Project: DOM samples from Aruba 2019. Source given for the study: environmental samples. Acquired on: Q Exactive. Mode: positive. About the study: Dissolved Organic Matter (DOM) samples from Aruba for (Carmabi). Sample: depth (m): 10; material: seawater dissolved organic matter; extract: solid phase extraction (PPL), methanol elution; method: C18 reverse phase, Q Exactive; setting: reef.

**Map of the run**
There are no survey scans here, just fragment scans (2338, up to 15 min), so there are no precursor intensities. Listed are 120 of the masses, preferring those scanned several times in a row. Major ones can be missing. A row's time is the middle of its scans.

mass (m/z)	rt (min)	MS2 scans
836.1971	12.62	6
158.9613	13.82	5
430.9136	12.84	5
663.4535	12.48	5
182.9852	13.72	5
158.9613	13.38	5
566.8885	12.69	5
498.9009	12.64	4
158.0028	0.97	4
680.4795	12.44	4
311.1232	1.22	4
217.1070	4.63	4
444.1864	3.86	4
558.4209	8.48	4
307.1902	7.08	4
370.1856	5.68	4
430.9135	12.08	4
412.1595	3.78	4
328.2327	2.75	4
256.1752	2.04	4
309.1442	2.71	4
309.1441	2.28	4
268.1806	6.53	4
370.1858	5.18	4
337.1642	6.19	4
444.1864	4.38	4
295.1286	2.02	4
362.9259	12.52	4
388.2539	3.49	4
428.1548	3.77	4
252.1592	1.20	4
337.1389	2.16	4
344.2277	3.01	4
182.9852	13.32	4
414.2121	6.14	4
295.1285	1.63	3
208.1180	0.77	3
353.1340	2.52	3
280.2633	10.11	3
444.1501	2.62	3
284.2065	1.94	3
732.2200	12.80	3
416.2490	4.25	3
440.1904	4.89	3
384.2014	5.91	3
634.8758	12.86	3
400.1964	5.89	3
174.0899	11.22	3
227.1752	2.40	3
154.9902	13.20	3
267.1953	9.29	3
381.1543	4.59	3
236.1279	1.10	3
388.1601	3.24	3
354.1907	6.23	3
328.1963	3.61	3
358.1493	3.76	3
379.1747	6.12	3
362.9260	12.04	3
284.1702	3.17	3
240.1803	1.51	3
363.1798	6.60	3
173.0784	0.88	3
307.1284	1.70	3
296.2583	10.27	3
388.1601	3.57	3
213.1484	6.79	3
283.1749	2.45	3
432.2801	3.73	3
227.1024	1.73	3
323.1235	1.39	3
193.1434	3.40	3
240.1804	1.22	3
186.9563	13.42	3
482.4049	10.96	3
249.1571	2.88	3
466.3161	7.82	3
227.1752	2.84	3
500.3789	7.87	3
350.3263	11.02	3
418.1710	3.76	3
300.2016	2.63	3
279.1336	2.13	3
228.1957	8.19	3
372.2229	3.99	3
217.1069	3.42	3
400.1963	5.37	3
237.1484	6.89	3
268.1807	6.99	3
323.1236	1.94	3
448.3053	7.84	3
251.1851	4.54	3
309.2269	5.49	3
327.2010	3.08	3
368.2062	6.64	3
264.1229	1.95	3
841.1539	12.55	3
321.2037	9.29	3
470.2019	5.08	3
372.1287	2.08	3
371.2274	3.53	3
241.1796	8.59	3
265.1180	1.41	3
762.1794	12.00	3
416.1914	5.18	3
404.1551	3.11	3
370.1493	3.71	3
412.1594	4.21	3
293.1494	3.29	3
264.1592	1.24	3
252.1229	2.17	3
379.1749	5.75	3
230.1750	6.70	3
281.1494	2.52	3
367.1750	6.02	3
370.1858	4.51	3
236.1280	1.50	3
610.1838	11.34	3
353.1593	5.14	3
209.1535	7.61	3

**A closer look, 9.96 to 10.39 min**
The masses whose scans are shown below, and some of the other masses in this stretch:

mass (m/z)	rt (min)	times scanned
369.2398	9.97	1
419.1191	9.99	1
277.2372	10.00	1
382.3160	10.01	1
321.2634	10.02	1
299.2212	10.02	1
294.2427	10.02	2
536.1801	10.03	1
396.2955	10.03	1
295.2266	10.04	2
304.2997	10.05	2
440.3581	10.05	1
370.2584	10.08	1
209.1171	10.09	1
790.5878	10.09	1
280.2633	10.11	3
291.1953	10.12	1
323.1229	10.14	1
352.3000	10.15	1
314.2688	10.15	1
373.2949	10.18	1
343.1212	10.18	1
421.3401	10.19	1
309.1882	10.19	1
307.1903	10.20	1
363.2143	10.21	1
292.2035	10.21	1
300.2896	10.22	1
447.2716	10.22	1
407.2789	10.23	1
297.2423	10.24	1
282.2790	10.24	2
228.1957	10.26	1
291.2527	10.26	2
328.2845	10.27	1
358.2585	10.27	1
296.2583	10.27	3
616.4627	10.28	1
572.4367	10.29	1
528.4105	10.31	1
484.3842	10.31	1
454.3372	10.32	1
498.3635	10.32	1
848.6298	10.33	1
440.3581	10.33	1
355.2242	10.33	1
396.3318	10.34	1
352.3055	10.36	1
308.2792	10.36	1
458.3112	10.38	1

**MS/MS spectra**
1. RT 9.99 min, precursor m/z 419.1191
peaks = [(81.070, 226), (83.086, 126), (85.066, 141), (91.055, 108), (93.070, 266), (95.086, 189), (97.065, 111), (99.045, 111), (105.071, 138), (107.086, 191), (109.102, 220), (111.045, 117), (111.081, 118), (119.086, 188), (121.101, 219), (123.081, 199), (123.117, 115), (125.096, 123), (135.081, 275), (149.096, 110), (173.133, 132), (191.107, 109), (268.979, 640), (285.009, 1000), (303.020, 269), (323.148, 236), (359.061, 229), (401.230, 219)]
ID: Small ions: 173.133 C13H17+, 135.081 C9H11O+, 125.096 C8H13O+, 123.117 C9H15+, 123.081 C8H11O+, 121.101 C9H13+, 119.086 C9H11+, 111.081 C7H11O+, 111.045 C6H7O2+, 109.102 C8H13+, 107.086 C8H11+, 99.045 C5H7O2+, 95.086 C7H11+, 93.070 C7H9+, 91.055 C7H7+, 83.086 C6H11+, 81.070 C6H9+. Ranked ion formulas (unconfirmed): C17H23O12+ 0.28.

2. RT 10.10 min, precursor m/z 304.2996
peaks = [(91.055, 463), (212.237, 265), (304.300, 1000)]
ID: Benzododecinium, CCCCCCCCCCCC[N+](C)(C)Cc1ccccc1 or a close isomer (C21H38N, [M]+). Class: Benzene and substituted derivatives.
Annotated peaks:
- 91.055 = C7H7+
- 212.237 = C14H30N+
- 304.300 = precursor

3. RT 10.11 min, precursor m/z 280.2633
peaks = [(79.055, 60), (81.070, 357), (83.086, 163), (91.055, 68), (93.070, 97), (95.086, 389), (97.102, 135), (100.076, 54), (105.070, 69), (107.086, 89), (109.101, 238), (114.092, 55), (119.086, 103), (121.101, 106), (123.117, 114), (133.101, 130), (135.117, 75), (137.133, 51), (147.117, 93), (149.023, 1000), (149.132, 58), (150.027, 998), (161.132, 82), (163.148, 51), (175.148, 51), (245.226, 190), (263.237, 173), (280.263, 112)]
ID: Best ion formula, uncertain: C18H34NO+.
Annotated peaks:
- 79.055 = C6H7+
- 81.070 = C6H9+
- 83.086 = C6H11+
- 91.055 = C7H7+
- 93.070 = C7H9+
- 95.086 = C7H11+
- 97.102 = C7H13+
- 100.076 = C5H10NO+
- 105.070 = C8H9+
- 107.086 = C8H11+
- 109.101 = C8H13+
- 114.092 = C6H12NO+
- 119.086 = C9H11+
- 121.101 = C9H13+
- 123.117 = C9H15+
- 133.101 = C10H13+
- 135.117 = C10H15+
- 137.133 = C10H17+
- 147.117 = C11H15+
- 149.132 = C11H17+
- 163.148 = C12H19+
- 245.226 = C18H29+
- 263.237 = C18H31O+
- 280.263 = precursor

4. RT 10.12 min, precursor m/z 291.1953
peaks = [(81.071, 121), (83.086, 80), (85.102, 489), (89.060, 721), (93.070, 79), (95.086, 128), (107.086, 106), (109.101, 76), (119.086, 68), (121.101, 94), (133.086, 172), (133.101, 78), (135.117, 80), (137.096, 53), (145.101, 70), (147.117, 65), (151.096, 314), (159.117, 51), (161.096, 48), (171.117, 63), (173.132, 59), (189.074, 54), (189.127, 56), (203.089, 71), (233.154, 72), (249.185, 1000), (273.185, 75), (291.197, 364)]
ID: C18H27O3+; most likely C18H26O3 as [M+H]+. No structure assigned.
Annotated peaks:
- 81.071 = C6H9+
- 83.086 = C6H11+
- 85.102 = C6H13+
- 93.070 = C7H9+
- 95.086 = C7H11+
- 107.086 = C8H11+
- 109.101 = C8H13+
- 119.086 = C9H11+
- 121.101 = C9H13+
- 133.101 = C10H13+
- 135.117 = C10H15+
- 137.096 = C9H13O+
- 145.101 = C11H13+
- 147.117 = C11H15+
- 159.117 = C12H15+
- 161.096 = C11H13O+
- 171.117 = C13H15+
- 173.132 = C13H17+
- 189.127 = C13H17O+
- 233.154 = C15H21O2+
- 249.185 = C16H25O2+
- 273.185 = C18H25O2+
- 291.197 = precursor

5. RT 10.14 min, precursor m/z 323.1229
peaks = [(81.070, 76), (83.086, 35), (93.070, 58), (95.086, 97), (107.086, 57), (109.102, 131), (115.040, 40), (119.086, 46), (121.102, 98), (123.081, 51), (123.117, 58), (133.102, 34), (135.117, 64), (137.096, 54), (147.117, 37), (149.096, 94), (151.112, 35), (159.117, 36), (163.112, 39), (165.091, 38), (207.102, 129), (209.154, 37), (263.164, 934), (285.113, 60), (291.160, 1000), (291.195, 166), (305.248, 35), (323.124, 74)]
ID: Small ions: 149.096 C10H13O+, 137.096 C9H13O+, 135.117 C10H15+, 123.117 C9H15+, 123.081 C8H11O+, 121.102 C9H13+, 109.102 C8H13+, 107.086 C8H11+, 95.086 C7H11+, 93.070 C7H9+, 81.070 C6H9+.

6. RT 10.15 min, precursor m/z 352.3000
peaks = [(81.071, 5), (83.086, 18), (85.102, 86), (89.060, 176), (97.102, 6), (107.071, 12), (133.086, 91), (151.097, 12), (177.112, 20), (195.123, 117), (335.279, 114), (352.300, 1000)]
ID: Small ions: 151.097 C6H15O4+, 133.086 C6H13O3+, 107.071 C4H11O3+, 89.060 C4H9O2+, 85.102 C6H13+. Possible markers: 133.086 (polyethylene glycol unit), 89.060 (polyethylene glycol unit).

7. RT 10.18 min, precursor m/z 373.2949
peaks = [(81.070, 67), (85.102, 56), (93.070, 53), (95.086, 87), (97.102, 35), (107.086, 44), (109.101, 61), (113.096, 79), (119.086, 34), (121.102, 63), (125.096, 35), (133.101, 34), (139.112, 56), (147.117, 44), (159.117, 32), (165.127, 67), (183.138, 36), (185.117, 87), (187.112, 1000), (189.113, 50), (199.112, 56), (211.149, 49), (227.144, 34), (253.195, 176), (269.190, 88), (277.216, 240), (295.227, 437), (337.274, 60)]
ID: Best ion formula, uncertain: C21H41O5+. This ion alone may not settle the call.
Annotated peaks:
- 81.070 = C6H9+
- 85.102 = C6H13+
- 93.070 = C7H9+
- 95.086 = C7H11+
- 107.086 = C8H11+
- 109.101 = C8H13+
- 113.096 = C7H13O+
- 121.102 = C9H13+
- 139.112 = C9H15O+
- 147.117 = C11H15+
- 165.127 = C11H17O+
- 185.117 = C10H17O3+
- 187.112 = C13H15O+
- 189.113 = C9H17O4+
- 277.216 = C18H29O2+
- 295.227 = C18H31O3+
- 337.274 = C21H37O3+

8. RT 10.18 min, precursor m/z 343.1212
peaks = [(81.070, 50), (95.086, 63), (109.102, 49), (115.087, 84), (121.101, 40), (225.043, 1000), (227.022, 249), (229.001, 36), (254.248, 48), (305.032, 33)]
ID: Reads as siloxane background ion.

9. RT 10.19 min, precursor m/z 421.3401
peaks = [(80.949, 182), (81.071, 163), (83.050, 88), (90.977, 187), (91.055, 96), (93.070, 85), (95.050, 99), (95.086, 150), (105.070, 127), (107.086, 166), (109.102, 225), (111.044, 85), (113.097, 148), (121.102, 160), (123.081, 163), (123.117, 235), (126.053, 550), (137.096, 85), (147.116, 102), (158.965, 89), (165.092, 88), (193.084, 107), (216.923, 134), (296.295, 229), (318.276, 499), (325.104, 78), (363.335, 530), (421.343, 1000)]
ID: Best ion formula, uncertain: C23H46N2NaO3+.
Annotated peaks:
- 81.071 = C6H9+
- 83.050 = C5H7O+
- 91.055 = C7H7+
- 93.070 = C7H9+
- 95.050 = C6H7O+
- 95.086 = C7H11+
- 105.070 = C8H9+
- 107.086 = C8H11+
- 109.102 = C8H13+
- 111.044 = C6H7O2+
- 113.097 = C7H13O+
- 121.102 = C9H13+
- 123.081 = C8H11O+
- 123.117 = C9H15+
- 126.053 = C4H9NNaO2+
- 137.096 = C9H13O+
- 147.116 = C11H15+
- 165.092 = C10H13O2+
- 193.084 = C9H14NaO3+
- 296.295 = C19H38NO+
- 318.276 = C19H37NNaO+
- 363.335 = C21H44N2NaO+
- 421.343 = precursor
Possible structures for C23H46N2O3 [M+Na]+ (probability):
- 0.49 pendecamaine, CCCCCCCCCCCCCCCC(=O)NCCC[N+](C)(C)CC(=O)[O-]
- 0.51 none of these

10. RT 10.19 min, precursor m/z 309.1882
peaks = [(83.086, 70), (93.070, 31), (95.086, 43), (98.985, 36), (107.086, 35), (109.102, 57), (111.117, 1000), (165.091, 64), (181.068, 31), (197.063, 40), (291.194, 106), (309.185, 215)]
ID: Best ion formula, uncertain: C18H29O2S+. This ion alone may not settle the call.
Annotated peaks:
- 83.086 = C6H11+
- 95.086 = C7H11+
- 109.102 = C8H13+
- 111.117 = C8H15+
- 165.091 = C10H13O2+

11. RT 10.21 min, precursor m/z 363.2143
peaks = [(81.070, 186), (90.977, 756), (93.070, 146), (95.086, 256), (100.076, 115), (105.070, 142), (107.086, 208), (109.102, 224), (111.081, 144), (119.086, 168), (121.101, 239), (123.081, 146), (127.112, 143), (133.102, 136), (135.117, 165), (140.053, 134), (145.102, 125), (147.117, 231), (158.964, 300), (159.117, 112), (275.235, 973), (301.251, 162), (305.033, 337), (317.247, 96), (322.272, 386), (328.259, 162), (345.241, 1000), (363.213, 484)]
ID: Ion formula C19H32NaO5+; adduct and structure open. This ion alone may not settle the call.
Annotated peaks:
- 81.070 = C6H9+
- 93.070 = C7H9+
- 95.086 = C7H11+
- 105.070 = C8H9+
- 107.086 = C8H11+
- 109.102 = C8H13+
- 111.081 = C7H11O+
- 119.086 = C9H11+
- 121.101 = C9H13+
- 123.081 = C8H11O+
- 127.112 = C8H15O+
- 133.102 = C10H13+
- 135.117 = C10H15+
- 145.102 = C11H13+
- 147.117 = C11H15+
- 159.117 = C12H15+
- 275.235 = C17H32NaO+
- 363.213 = precursor

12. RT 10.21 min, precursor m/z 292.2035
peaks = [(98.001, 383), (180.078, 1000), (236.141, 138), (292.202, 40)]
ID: C14H31NO3P+; most likely C14H30NO3P as [M+H]+. No structure assigned.
Annotated peaks:
- 180.078 = C6H15NO3P+
- 236.141 = C10H23NO3P+
- 292.202 = precursor
Possible structures for C14H30NO3P [M+H]+ (probability):
- 0.10 N-[bis[(2-methylpropan-2-yl)oxy]phosphoryl]cyclohexanamine, CC(C)(C)OP(=O)(NC1CCCCC1)OC(C)(C)C
- 0.07 N-dibutoxyphosphorylcyclohexanamine, CCCCOP(=O)(NC1CCCCC1)OCCCC
- 0.83 none of these

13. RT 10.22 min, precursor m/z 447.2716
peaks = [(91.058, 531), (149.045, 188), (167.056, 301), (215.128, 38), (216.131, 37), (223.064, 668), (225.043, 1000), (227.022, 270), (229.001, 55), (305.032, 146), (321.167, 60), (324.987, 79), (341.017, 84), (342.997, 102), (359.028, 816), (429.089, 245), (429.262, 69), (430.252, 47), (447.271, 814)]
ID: Reads as siloxane background ion.

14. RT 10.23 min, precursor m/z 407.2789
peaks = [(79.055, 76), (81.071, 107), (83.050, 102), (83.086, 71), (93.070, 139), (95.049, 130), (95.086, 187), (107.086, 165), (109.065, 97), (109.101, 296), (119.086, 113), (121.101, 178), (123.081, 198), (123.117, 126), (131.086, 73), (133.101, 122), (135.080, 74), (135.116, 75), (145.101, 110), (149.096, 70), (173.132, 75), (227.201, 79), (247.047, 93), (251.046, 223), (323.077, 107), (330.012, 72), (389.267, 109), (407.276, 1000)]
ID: Small ions: 173.132 C13H17+, 145.101 C11H13+, 135.080 C9H11O+, 133.101 C10H13+, 131.086 C10H11+, 123.117 C9H15+, 123.081 C8H11O+, 121.101 C9H13+, 119.086 C9H11+, 109.101 C8H13+, 109.065 C7H9O+, 107.086 C8H11+, 95.086 C7H11+, 95.049 C6H7O+, 93.070 C7H9+, 83.086 C6H11+, 83.050 C5H7O+, 79.055 C6H7+.

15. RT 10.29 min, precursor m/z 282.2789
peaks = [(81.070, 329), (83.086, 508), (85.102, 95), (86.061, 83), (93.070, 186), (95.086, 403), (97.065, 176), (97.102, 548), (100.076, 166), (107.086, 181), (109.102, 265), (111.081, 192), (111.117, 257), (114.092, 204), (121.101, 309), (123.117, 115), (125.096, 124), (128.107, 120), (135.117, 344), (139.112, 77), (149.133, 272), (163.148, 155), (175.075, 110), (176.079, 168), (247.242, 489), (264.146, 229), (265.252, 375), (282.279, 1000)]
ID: A weak lead: FA 18:1 amide, C18H35NO, [M+H]+.
Annotated peaks:
- 81.070 = C6H9+
- 83.086 = C6H11+
- 85.102 = C6H13+
- 86.061 = C4H8NO+
- 93.070 = C7H9+
- 95.086 = C7H11+
- 97.065 = C6H9O+
- 97.102 = C7H13+
- 100.076 = C5H10NO+
- 107.086 = C8H11+
- 109.102 = C8H13+
- 111.081 = C7H11O+
- 111.117 = C8H15+
- 114.092 = C6H12NO+
- 121.101 = C9H13+
- 123.117 = C9H15+
- 125.096 = C8H13O+
- 128.107 = C7H14NO+
- 135.117 = C10H15+
- 139.112 = C9H15O+
- 149.133 = C11H17+
- 247.242 = C18H31+
- 265.252 = C18H33O+
- 282.279 = precursor

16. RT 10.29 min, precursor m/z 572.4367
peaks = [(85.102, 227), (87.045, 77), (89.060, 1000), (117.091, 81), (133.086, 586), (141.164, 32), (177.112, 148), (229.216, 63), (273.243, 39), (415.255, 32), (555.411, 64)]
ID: Tentatively CCCCCCCCCCOCCOCCOCCOCCOCCOCCOCCOCCOCCO or a related isomer (C28H58O10, [M+NH4]+). Class: Organooxygen compounds.
Annotated peaks:
- 85.102 = C6H13+
- 87.045 = C4H7O2+
- 89.060 = C4H9O2+
- 117.091 = C6H13O2+
- 133.086 = C6H13O3+
- 177.112 = C8H17O4+
- 229.216 = C14H29O2+
- 555.411 = C28H59O10+

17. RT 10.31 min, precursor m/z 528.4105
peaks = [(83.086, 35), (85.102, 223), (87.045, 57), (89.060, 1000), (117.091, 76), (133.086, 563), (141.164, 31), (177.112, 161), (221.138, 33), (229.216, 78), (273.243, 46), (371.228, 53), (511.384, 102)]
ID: Tentatively CCCCCCCCCCOCCOCCOCCOCCOCCOCCOCCOCCO or a related isomer (C26H54O9, [M+NH4]+).
Annotated peaks:
- 85.102 = C6H13+
- 87.045 = C4H7O2+
- 89.060 = C4H9O2+
- 117.091 = C6H13O2+
- 133.086 = C6H13O3+
- 177.112 = C8H17O4+
- 229.216 = C14H29O2+
- 273.243 = C16H33O3+
- 371.228 = C16H35O9+
- 511.384 = C26H55O9+

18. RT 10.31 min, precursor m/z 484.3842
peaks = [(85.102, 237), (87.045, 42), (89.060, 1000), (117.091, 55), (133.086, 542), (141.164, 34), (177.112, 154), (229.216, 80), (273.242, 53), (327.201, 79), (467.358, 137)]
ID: Tentatively CCCCCCCCCCOCCOCCOCCOCCOCCOCCOCCO or a related isomer (C24H50O8, [M+NH4]+).
Annotated peaks:
- 85.102 = C6H13+
- 87.045 = C4H7O2+
- 89.060 = C4H9O2+
- 117.091 = C6H13O2+
- 133.086 = C6H13O3+
- 177.112 = C8H17O4+
- 229.216 = C14H29O2+
- 327.201 = C14H31O8+
- 467.358 = C24H51O8+

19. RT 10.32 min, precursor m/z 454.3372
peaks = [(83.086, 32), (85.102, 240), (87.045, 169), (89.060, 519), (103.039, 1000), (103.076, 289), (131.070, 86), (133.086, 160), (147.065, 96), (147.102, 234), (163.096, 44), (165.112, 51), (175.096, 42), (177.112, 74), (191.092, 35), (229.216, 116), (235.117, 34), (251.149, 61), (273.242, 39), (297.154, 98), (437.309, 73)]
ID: Tentatively CCCCCCCCCCOCCOCCOCCOCCOCCOCC(=O)O or a related isomer (C22H44O8, [M+NH4]+).
Annotated peaks:
- 85.102 = C6H13+
- 87.045 = C4H7O2+
- 89.060 = C4H9O2+
- 103.039 = C4H7O3+
- 103.076 = C5H11O2+
- 131.070 = C6H11O3+
- 133.086 = C6H13O3+
- 147.065 = C6H11O4+
- 147.102 = C7H15O3+
- 163.096 = C7H15O4+
- 165.112 = C7H17O4+
- 175.096 = C8H15O4+
- 177.112 = C8H17O4+
- 229.216 = C14H29O2+
- 251.149 = C11H23O6+
- 297.154 = C12H25O8+

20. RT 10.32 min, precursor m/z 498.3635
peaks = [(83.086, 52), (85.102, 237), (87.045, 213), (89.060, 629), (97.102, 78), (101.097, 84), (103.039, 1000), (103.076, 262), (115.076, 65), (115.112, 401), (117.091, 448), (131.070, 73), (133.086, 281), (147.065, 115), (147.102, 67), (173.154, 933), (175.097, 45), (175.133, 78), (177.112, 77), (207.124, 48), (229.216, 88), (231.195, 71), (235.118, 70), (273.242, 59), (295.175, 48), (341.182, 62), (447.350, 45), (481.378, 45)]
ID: Tentatively CCCCCCCCCCOCCOCCOCCOCCOCCOCCOCC(=O)O or a related isomer (C24H48O9, [M+NH4]+).
Annotated peaks:
- 83.086 = C6H11+
- 85.102 = C6H13+
- 87.045 = C4H7O2+
- 89.060 = C4H9O2+
- 97.102 = C7H13+
- 101.097 = C6H13O+
- 103.039 = C4H7O3+
- 103.076 = C5H11O2+
- 115.076 = C6H11O2+
- 115.112 = C7H15O+
- 117.091 = C6H13O2+
- 131.070 = C6H11O3+
- 133.086 = C6H13O3+
- 147.065 = C6H11O4+
- 147.102 = C7H15O3+
- 173.154 = C10H21O2+
- 175.097 = C8H15O4+
- 175.133 = C9H19O3+
- 177.112 = C8H17O4+
- 207.124 = C9H19O5+
- 229.216 = C14H29O2+
- 231.195 = C13H27O3+
- 235.118 = C10H19O6+
- 273.242 = C16H33O3+
- 295.175 = C13H27O7+
- 341.182 = C14H29O9+

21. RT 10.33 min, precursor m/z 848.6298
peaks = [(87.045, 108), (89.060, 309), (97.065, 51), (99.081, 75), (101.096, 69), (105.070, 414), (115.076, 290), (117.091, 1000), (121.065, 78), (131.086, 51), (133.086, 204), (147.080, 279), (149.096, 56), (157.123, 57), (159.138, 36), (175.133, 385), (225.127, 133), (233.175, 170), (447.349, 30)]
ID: Likely CC(O)COC(C)COC(C)COC(C)COC(C)COC(C)COC(C)COC(C)COC(C)COC(C)COC(C)COC(C)COC(C)COC(C)CO (C42H86O15, [M+NH4]+). Class: Organooxygen compounds.
Annotated peaks:
- 87.045 = C4H7O2+
- 89.060 = C4H9O2+ from *COC(C)CO
- 97.065 = C6H9O+
- 99.081 = C6H11O+
- 101.096 = C6H13O+
- 105.070 = C8H9+
- 115.076 = C6H11O2+
- 117.091 = C6H13O2+
- 121.065 = C8H9O+
- 131.086 = C10H11+
- 133.086 = C6H13O3+
- 147.080 = C10H11O+
- 149.096 = C10H13O+
- 157.123 = C9H17O2+
- 175.133 = C9H19O3+
- 225.127 = C16H17O+
- 233.175 = C12H25O4+
Possible structures for C42H86O15 [M+NH4]+ (probability):
- 0.73 CC(O)COC(C)COC(C)COC(C)COC(C)COC(C)COC(C)COC(C)COC(C)COC(C)COC(C)COC(C)COC(C)COC(C)CO
- 0.05 OCCCOCCCOCCCOCCCOCCCOCCCOCCCOCCCOCCCOCCCOCCCOCCCOCCCOCCCO
- 0.22 none of these

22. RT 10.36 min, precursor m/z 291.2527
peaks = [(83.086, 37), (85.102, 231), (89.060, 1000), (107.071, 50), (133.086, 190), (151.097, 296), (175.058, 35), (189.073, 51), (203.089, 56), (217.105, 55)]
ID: Tentatively 2-[2-(2-decoxyethoxy)ethoxy]ethanol, CCCCCCCCCCOCCOCCOCCO or a related isomer (C16H34O4, [M+H]+).
Annotated peaks:
- 85.102 = C6H13+
- 107.071 = C4H11O3+
- 151.097 = C6H15O4+

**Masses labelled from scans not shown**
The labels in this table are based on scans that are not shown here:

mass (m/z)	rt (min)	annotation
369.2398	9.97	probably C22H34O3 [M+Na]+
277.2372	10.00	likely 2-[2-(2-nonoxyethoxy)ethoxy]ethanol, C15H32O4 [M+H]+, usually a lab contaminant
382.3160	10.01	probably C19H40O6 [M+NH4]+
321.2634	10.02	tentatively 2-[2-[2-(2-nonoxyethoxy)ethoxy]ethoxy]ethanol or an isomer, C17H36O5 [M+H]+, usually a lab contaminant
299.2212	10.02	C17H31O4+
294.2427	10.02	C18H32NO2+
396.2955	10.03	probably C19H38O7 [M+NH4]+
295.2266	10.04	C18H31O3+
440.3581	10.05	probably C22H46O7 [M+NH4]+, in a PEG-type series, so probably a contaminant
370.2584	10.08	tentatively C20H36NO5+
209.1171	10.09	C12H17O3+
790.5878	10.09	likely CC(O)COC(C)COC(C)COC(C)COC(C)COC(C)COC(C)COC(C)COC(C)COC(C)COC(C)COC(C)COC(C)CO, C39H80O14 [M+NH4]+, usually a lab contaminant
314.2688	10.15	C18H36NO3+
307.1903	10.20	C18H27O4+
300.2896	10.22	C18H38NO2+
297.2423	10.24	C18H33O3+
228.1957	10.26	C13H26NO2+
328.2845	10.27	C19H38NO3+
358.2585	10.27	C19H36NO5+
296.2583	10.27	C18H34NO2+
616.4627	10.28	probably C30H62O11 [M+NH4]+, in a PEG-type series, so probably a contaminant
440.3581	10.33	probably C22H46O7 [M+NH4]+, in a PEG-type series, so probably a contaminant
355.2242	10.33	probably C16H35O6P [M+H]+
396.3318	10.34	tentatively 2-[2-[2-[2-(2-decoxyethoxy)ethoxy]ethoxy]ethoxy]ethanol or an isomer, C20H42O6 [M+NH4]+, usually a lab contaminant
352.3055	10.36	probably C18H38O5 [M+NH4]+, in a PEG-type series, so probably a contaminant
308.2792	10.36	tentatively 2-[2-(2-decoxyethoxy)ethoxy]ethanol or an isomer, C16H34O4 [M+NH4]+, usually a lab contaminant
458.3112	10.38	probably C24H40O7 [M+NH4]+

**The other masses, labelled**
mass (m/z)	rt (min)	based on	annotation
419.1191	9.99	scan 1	no label
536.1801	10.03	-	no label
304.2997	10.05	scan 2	Benzododecinium or an isomer, C21H38N [M]+, usually a lab contaminant
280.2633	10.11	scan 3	tentatively C18H34NO+
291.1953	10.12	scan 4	probably C18H26O3 [M+H]+
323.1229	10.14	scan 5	no label
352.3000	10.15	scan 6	no label
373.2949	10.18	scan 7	tentatively C21H41O5+
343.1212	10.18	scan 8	probably a siloxane background ion
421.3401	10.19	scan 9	tentatively C23H46N2NaO3+
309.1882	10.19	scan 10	tentatively C18H29O2S+
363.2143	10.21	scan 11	probably C19H32NaO5+
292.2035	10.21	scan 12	probably C14H30NO3P [M+H]+
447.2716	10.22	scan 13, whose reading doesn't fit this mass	no label
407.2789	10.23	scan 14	no label
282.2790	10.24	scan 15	tentatively FA 18:1 amide, C18H35NO [M+H]+, usually a lab contaminant
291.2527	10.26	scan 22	tentatively 2-[2-(2-decoxyethoxy)ethoxy]ethanol or an isomer, C16H34O4 [M+H]+, usually a lab contaminant
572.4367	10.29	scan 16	tentatively CCCCCCCCCCOCCOCCOCCOCCOCCOCCOCCOCCOCCO or an isomer, C28H58O10 [M+NH4]+, usually a lab contaminant
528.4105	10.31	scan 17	tentatively CCCCCCCCCCOCCOCCOCCOCCOCCOCCOCCOCCO or an isomer, C26H54O9 [M+NH4]+, usually a lab contaminant
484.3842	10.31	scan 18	tentatively CCCCCCCCCCOCCOCCOCCOCCOCCOCCOCCO or an isomer, C24H50O8 [M+NH4]+, usually a lab contaminant
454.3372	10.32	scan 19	tentatively CCCCCCCCCCOCCOCCOCCOCCOCCOCC(=O)O or an isomer, C22H44O8 [M+NH4]+, usually a lab contaminant
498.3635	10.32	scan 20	tentatively CCCCCCCCCCOCCOCCOCCOCCOCCOCCOCC(=O)O or an isomer, C24H48O9 [M+NH4]+, usually a lab contaminant
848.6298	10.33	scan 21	likely CC(O)COC(C)COC(C)COC(C)COC(C)COC(C)COC(C)COC(C)COC(C)COC(C)COC(C)COC(C)COC(C)COC(C)CO, C42H86O15 [M+NH4]+, usually a lab contaminant